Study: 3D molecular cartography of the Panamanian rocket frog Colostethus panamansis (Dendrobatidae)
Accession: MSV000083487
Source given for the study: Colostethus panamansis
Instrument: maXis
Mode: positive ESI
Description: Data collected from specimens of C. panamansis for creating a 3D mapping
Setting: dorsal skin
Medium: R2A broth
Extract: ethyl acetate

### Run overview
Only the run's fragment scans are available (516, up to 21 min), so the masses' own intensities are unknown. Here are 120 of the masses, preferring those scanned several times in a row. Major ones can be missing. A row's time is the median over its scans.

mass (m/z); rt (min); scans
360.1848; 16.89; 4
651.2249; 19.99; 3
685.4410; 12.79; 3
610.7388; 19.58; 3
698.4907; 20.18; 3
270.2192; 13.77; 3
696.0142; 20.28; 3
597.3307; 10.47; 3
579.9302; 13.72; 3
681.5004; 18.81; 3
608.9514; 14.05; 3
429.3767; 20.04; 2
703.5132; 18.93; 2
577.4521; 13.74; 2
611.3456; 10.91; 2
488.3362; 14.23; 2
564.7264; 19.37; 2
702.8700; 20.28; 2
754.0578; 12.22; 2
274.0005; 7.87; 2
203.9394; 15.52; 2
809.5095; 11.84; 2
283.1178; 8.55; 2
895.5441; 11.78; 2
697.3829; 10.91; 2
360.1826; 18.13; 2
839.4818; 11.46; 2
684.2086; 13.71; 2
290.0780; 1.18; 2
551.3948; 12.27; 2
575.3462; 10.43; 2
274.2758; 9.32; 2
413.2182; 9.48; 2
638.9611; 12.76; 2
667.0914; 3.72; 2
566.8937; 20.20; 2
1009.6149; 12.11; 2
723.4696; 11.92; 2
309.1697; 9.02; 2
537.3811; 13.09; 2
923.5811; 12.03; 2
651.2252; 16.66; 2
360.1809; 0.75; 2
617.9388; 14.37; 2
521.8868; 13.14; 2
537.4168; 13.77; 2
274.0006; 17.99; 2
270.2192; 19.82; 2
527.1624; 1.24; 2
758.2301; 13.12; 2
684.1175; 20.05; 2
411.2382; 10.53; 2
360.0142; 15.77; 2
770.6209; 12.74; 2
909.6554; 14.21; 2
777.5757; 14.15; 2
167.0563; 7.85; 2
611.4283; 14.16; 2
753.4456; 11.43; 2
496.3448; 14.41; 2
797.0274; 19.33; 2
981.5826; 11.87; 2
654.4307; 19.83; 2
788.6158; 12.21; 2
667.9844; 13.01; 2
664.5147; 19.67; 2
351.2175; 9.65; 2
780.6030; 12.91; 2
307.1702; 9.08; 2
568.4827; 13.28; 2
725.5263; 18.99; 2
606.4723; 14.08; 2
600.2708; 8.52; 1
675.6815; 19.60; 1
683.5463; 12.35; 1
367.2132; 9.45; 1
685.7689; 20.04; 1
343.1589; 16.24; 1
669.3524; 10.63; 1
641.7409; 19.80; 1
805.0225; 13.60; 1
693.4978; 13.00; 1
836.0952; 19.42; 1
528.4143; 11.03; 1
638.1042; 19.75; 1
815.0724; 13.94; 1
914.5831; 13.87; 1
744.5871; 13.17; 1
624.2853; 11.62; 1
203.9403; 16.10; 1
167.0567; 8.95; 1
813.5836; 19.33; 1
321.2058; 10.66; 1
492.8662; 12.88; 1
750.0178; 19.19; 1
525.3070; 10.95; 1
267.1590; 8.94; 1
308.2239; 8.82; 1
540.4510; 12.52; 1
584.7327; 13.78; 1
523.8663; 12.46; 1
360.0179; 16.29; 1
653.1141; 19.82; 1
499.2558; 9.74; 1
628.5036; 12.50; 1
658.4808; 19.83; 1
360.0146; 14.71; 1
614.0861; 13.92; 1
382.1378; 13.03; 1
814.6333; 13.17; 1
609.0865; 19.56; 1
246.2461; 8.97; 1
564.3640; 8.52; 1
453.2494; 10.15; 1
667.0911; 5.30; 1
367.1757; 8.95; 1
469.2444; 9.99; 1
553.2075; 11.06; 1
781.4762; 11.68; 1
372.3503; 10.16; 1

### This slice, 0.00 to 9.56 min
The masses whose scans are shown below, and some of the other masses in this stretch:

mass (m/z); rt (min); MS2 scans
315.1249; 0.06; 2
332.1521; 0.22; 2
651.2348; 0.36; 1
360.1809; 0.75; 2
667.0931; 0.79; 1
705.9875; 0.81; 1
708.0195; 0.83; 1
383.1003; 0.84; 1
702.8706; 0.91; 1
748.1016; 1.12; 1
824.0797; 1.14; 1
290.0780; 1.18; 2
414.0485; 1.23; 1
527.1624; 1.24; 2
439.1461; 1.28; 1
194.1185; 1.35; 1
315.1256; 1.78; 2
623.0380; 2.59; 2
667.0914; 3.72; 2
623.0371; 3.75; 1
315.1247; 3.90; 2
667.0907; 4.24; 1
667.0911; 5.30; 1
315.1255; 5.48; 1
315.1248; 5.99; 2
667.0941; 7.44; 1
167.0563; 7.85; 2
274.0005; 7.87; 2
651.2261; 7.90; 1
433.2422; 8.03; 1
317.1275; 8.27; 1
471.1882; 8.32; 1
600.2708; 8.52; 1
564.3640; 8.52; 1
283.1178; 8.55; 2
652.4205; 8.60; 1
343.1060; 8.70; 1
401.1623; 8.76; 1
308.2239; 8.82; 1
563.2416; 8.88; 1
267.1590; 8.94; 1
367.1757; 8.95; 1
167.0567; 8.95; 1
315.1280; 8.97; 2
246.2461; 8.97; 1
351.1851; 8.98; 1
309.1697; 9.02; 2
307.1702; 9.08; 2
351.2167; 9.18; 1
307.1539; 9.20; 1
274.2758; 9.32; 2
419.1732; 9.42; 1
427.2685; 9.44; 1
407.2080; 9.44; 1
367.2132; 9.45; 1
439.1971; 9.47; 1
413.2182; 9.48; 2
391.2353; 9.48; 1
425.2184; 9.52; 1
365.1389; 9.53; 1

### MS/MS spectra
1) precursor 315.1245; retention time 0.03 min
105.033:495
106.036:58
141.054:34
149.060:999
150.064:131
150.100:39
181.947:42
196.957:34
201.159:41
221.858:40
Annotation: Likely Diethylene glycol dibenzoate, O=C(OCCOCCOC(=O)c1ccccc1)c1ccccc1 or a close isomer (C18H18O5, [M+H]+).
Ranked candidates for C18H18O5 [M+H]+:
  Diethylene glycol dibenzoate, O=C(OCCOCCOC(=O)c1ccccc1)c1ccccc1 (0.44)
  other (0.56)
Peak assignments:
  149.060 = C9H9O2+ (C9H10O3 lost)
  105.033 = C7H5O+

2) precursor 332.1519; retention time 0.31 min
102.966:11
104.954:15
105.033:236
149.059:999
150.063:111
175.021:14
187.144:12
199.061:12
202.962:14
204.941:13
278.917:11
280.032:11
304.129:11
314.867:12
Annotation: Likely Diethylene glycol dibenzoate, O=C(OCCOCCOC(=O)c1ccccc1)c1ccccc1 or a close isomer (C18H18O5, [M+NH4]+). Likely class: Benzene and substituted derivatives.
Ranked candidates for C18H18O5 [M+NH4]+:
  Diethylene glycol dibenzoate, O=C(OCCOCCOC(=O)c1ccccc1)c1ccccc1 (0.49)
  other (0.51)
Peak assignments:
  149.059 = C9H9O2+ (C9H13NO3 lost)
  105.033 = C7H5O+

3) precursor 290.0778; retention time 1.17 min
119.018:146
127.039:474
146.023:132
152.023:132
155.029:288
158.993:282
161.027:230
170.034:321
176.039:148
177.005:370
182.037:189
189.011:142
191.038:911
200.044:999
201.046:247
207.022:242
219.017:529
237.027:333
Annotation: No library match. No formula scored well.

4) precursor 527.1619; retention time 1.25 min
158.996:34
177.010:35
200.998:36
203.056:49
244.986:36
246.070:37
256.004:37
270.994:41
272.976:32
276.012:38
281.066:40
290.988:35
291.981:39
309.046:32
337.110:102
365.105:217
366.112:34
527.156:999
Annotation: Composition C18H32NaO16+; not identified further. This scan alone may not settle the call.
Peak assignments:
  527.156 = C18H32NaO16+ precursor
  365.105 = C12H22NaO11+ (C6H10O5 lost)
  203.056 = C8H11O6+

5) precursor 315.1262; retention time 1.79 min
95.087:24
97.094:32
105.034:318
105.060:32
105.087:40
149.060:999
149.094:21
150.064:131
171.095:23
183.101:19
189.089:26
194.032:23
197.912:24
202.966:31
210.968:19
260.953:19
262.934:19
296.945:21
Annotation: Likely Diethylene glycol dibenzoate, O=C(OCCOCCOC(=O)c1ccccc1)c1ccccc1 or a close isomer (C18H18O5, [M+H]+).
Ranked candidates for C18H18O5 [M+H]+:
  Diethylene glycol dibenzoate, O=C(OCCOCCOC(=O)c1ccccc1)c1ccccc1 (0.41)
  other (0.59)
Peak assignments:
  149.060 = C9H9O2+ (C9H10O3 lost)
  105.034 = C7H5O+

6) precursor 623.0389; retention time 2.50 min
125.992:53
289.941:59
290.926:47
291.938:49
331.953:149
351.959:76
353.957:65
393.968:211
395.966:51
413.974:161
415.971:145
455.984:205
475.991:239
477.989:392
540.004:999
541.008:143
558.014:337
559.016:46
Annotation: Reads as inorganic or metal-containing ion. This scan alone may not settle the call.

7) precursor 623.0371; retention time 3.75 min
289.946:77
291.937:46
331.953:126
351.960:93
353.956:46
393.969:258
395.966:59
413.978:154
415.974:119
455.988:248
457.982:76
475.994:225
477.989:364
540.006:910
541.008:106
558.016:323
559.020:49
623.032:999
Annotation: Reads as inorganic or metal-containing ion. This scan alone may not settle the call.

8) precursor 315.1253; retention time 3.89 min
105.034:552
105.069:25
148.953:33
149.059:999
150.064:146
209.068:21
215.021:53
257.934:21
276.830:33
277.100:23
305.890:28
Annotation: Likely Diethylene glycol dibenzoate, O=C(OCCOCCOC(=O)c1ccccc1)c1ccccc1 or a close isomer (C18H18O5, [M+H]+).
Ranked candidates for C18H18O5 [M+H]+:
  Diethylene glycol dibenzoate, O=C(OCCOCCOC(=O)c1ccccc1)c1ccccc1 (0.47)
  other (0.53)
Peak assignments:
  149.059 = C9H9O2+ (C9H10O3 lost)
  105.034 = C7H5O+

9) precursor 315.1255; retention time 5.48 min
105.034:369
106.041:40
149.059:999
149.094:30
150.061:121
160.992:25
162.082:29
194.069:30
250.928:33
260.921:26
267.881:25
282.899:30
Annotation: Likely Diethylene glycol dibenzoate, O=C(OCCOCCOC(=O)c1ccccc1)c1ccccc1 or a close isomer (C18H18O5, [M+H]+).
Ranked candidates for C18H18O5 [M+H]+:
  Diethylene glycol dibenzoate, O=C(OCCOCCOC(=O)c1ccccc1)c1ccccc1 (0.47)
  other (0.53)
Peak assignments:
  149.059 = C9H9O2+ (C9H10O3 lost)
  105.034 = C7H5O+

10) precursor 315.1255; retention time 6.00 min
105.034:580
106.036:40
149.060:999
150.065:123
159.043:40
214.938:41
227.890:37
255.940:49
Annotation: Likely Diethylene glycol dibenzoate, O=C(OCCOCCOC(=O)c1ccccc1)c1ccccc1 or a close isomer (C18H18O5, [M+H]+).
Ranked candidates for C18H18O5 [M+H]+:
  Diethylene glycol dibenzoate, O=C(OCCOCCOC(=O)c1ccccc1)c1ccccc1 (0.47)
  other (0.53)
Peak assignments:
  149.060 = C9H9O2+ (C9H10O3 lost)
  105.034 = C7H5O+

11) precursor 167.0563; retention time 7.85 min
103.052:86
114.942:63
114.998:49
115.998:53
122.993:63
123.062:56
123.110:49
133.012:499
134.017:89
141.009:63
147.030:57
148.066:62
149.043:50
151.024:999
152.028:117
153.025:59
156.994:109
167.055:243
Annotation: Likely formula C5H10O6 ([M+H]+, ion C5H11O6+). This scan alone may not settle the call.
Peak assignments:
  167.055 = C5H11O6+ precursor
  151.024 = C4H7O6+ (CH4 lost)
  149.043 = C5H9O5+ (H2O lost)
  133.012 = C4H5O5+

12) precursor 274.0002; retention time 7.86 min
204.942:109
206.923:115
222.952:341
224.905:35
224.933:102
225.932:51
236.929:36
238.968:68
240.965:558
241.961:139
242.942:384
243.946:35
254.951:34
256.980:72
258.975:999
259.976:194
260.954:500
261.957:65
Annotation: Reads as inorganic or metal-containing ion.

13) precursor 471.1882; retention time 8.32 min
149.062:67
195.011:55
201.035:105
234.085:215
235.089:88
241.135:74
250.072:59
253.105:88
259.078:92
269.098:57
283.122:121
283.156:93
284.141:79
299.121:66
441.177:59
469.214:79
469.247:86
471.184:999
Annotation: Likely formula C20H32O11 ([M+Na]+, ion C20H32NaO11+). This scan alone may not settle the call.
Ranked candidates for C20H32O11 [M+Na]+:
  COc1cc(CCCO)cc(OC)c1OC(CO)COC1OC(CO)C(O)C(O)C1O (in silico) (0.13)
  COc1cc(OC(CO)COC2OC(CO)C(O)C(O)C2O)c(OC)cc1CCCO (0.07)
  other (0.80)
Peak assignments:
  471.184 = C20H32NaO11+ precursor
  441.177 = C19H30NaO10+ (CH2O lost)
  283.156 = C15H23O5+ (C5H9NaO6 lost)
  269.098 = C11H18NaO6+

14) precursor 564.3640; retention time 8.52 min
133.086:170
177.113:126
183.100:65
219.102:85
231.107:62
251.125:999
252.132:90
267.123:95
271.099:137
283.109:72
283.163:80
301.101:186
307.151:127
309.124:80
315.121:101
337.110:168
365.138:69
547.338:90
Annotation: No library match. Tentative formulas, best first: C28H51N3NaO7+, score 0.09.

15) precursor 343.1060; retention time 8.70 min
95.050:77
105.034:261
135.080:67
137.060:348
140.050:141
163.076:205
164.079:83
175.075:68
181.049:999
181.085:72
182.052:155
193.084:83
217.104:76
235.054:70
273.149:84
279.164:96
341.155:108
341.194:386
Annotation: Likely formula C15H20O10 ([M+H-H2O]+, ion C15H19O9+). This scan alone may not settle the call.
Ranked candidates for C15H20O10 [M+H-H2O]+:
  COc1cc(C(=O)OCC2OC(O)C(O)C(O)C2O)cc(OC)c1O (0.24)
  Benzoic acid + 1O, 2MeO, O-Hex, COc1cc(C(=O)OC2OC(CO)C(O)C(O)C2O)cc(OC)c1O (0.07)
  COc1cc(C(=O)OC2C(O)OC(CO)C(O)C2O)cc(OC)c1O (0.04)
  COc1cc(C(=O)OC2C(O)C(O)OC(CO)C2O)cc(OC)c1O (in silico) (0.03)
  other (0.62)
Peak assignments:
  193.084 = C11H13O3+ (C4H6O6 lost)
  181.085 = C10H13O3+ (C5H6O6 lost)
  181.049 = C9H9O4+ (C6H10O5 lost)
  175.075 = C11H11O2+ (C4H8O7 lost)
  163.076 = C10H11O2+ (C5H8O7 lost)
  137.060 = C8H9O2+
  135.080 = C9H11O+
  105.034 = C7H5O+
  95.050 = C6H7O+

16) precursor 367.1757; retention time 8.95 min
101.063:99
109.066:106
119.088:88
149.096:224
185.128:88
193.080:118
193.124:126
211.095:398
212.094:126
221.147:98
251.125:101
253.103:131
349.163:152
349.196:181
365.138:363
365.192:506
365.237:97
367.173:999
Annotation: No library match. No formula scored well. Losses from the precursor: H2O to 349.163.

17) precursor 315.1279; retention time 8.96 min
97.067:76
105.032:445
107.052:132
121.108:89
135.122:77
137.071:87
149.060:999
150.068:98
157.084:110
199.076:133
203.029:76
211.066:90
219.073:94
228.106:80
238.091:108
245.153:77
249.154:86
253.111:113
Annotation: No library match. Tentative formulas, best first: C16H19N4OS+, score 0.31.

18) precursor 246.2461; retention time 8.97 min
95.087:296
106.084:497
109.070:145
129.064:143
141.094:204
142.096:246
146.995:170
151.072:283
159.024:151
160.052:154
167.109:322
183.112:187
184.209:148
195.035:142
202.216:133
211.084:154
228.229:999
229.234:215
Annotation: Ion formula probably C14H32NO2+. This scan alone may not settle the call.

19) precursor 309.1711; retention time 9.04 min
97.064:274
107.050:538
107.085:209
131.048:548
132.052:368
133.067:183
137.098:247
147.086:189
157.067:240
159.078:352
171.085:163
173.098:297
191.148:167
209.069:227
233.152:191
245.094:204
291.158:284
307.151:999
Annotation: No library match. No formula scored well. Losses from the precursor: H2O to 291.158.

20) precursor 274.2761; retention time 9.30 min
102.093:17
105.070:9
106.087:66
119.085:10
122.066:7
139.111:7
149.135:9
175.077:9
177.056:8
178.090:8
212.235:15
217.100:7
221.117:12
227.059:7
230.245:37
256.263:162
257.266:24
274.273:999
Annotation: Likely formula C16H35NO2 ([M+H]+, ion C16H36NO2+).
Ranked candidates:
  Palmitic acid, CCCCCCCCCCCCCCCC(=O)O as [M+NH4]+ (0.07)
  Lauryldiethanolamine, CCCCCCCCCCCCN(CCO)CCO as [M+H]+ (0.04)
  other (0.89)
Peak assignments:
  274.273 = C16H36NO2+ precursor
  256.263 = C16H34NO+ (H2O lost)
  212.235 = C14H30N+ (C2H6O2 lost)
  139.111 = C9H15O+
  106.087 = C4H12NO2+ (C12H24 lost)

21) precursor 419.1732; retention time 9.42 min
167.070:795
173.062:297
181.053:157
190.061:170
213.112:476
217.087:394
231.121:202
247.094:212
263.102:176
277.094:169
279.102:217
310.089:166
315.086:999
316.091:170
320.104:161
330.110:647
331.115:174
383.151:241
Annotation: Tentatively syringaresinol, COc1cc(C2OCC3C(c4cc(OC)c(O)c(OC)c4)OCC23)cc(OC)c1O (C22H26O8, [M+H]+). Likely class: Furanoid lignans.
Ranked candidates for C22H26O8 [M+H]+:
  syringaresinol, COc1cc(C2OCC3C(c4cc(OC)c(O)c(OC)c4)OCC23)cc(OC)c1O (0.58)
  other (0.42)
Peak assignments:
  383.151 = C22H23O6+ (2 H2O lost)
  315.086 = C17H15O6+ (C5H12O2 lost)
  277.094 = C11H17O8+ (C11H10 lost)
  247.094 = C14H15O4+ (C8H12O4 lost)
  231.121 = C11H19O5+ (C11H8O3 lost)
  217.087 = C13H13O3+
  213.112 = C11H17O4+
  173.062 = C11H9O2+
  167.070 = C9H11O3+

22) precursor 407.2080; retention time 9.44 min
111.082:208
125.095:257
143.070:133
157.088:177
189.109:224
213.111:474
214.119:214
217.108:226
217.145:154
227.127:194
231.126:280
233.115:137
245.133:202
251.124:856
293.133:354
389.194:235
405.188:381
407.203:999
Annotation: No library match. No formula scored well. Losses from the precursor: H2O to 389.194.

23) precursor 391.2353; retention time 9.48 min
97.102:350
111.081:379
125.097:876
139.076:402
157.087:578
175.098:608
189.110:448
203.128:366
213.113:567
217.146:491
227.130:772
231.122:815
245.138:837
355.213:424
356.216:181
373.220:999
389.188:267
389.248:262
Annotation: Ion formula probably C19H35O8+.
Peak assignments:
  373.220 = C19H33O7+ (H2O lost)
  355.213 = C19H31O6+ (2 H2O lost)
  245.138 = C12H21O5+ (C7H14O3 lost)
  231.122 = C11H19O5+ (C8H16O3 lost)
  227.130 = C12H19O4+ (C7H16O4 lost)
  217.146 = C11H21O4+ (C8H14O4 lost)
  213.113 = C11H17O4+ (C8H18O4 lost)
  203.128 = C10H19O4+ (C9H16O4 lost)
  189.110 = C9H17O4+
  175.098 = C8H15O4+
  157.087 = C8H13O3+
  139.076 = C8H11O2+
  125.097 = C8H13O+
  111.081 = C7H11O+
  97.102 = C7H13+

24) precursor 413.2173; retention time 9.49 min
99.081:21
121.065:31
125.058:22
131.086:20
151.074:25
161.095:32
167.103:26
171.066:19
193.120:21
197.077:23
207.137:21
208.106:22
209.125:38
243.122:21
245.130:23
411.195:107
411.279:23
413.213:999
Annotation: Ion formula probably C19H34NaO8+. This ion alone may not settle the call.
Peak assignments:
  413.213 = C19H34NaO8+ precursor
  197.077 = C8H14NaO4+
  171.066 = C8H11O4+
  167.103 = C8H16NaO2+
  131.086 = C10H11+
  121.065 = C8H9O+
  99.081 = C6H11O+

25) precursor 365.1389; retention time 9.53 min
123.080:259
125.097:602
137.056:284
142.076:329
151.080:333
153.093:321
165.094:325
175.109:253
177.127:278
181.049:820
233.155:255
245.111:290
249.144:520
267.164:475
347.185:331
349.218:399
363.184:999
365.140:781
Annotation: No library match. No formula scored well. Losses from the precursor: H3PO4 to 267.164.

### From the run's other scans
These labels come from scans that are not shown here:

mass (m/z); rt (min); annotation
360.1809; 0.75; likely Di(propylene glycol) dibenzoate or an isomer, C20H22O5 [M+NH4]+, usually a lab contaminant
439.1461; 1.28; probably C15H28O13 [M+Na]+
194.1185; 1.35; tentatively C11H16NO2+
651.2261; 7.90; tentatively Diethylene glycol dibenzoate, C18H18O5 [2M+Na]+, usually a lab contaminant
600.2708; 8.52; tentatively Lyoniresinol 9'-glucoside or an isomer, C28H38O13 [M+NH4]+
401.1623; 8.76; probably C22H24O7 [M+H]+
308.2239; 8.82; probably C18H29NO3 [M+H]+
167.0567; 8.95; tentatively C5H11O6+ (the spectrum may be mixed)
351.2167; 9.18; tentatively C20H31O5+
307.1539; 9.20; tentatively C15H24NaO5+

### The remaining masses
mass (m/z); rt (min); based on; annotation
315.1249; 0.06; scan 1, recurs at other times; likely Diethylene glycol dibenzoate or an isomer, C18H18O5 [M+H]+, usually a lab contaminant (perhaps background, or a peak's tail)
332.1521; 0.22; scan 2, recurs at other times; likely Diethylene glycol dibenzoate or an isomer, C18H18O5 [M+NH4]+, usually a lab contaminant (perhaps background, or a peak's tail)
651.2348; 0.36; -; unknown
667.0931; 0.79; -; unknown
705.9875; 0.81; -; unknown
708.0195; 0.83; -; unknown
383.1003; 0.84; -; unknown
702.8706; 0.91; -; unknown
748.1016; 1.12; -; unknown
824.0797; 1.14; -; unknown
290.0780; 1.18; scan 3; unknown
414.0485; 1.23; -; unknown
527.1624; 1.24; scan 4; probably C18H32NaO16+
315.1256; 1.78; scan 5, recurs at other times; likely Diethylene glycol dibenzoate or an isomer, C18H18O5 [M+H]+, usually a lab contaminant (perhaps background, or a peak's tail)
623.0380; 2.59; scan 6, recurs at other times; probably an inorganic or metal-containing ion (perhaps background, or a peak's tail)
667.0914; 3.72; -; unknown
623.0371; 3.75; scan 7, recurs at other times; probably an inorganic or metal-containing ion (perhaps background, or a peak's tail)
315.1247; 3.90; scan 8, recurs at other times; likely Diethylene glycol dibenzoate or an isomer, C18H18O5 [M+H]+, usually a lab contaminant (perhaps background, or a peak's tail)
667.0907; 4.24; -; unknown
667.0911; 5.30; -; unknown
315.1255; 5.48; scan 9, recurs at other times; likely Diethylene glycol dibenzoate or an isomer, C18H18O5 [M+H]+, usually a lab contaminant (perhaps background, or a peak's tail)
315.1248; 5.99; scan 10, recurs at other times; likely Diethylene glycol dibenzoate or an isomer, C18H18O5 [M+H]+, usually a lab contaminant (perhaps background, or a peak's tail)
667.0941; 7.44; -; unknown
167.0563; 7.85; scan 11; probably C5H10O6 [M+H]+
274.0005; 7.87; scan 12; probably an inorganic or metal-containing ion
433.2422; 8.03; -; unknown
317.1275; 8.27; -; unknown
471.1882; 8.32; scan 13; probably C20H32O11 [M+Na]+
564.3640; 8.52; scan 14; unknown
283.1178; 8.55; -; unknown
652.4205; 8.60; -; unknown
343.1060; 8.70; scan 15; probably C15H20O10 [M+H-H2O]+
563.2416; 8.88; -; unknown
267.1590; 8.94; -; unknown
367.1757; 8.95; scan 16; unknown
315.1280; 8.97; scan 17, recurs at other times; unknown (perhaps background, or a peak's tail)
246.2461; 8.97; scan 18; tentatively C14H32NO2+
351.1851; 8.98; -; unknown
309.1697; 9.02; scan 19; unknown
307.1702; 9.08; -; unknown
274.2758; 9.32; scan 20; probably C16H35NO2 [M+H]+
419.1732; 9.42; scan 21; tentatively syringaresinol, C22H26O8 [M+H]+
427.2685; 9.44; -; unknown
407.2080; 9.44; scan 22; unknown
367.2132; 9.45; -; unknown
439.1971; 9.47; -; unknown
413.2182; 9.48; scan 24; tentatively C19H34NaO8+
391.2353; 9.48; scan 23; tentatively C19H35O8+
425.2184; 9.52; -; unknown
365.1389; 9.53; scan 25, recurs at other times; unknown (perhaps background, or a peak's tail)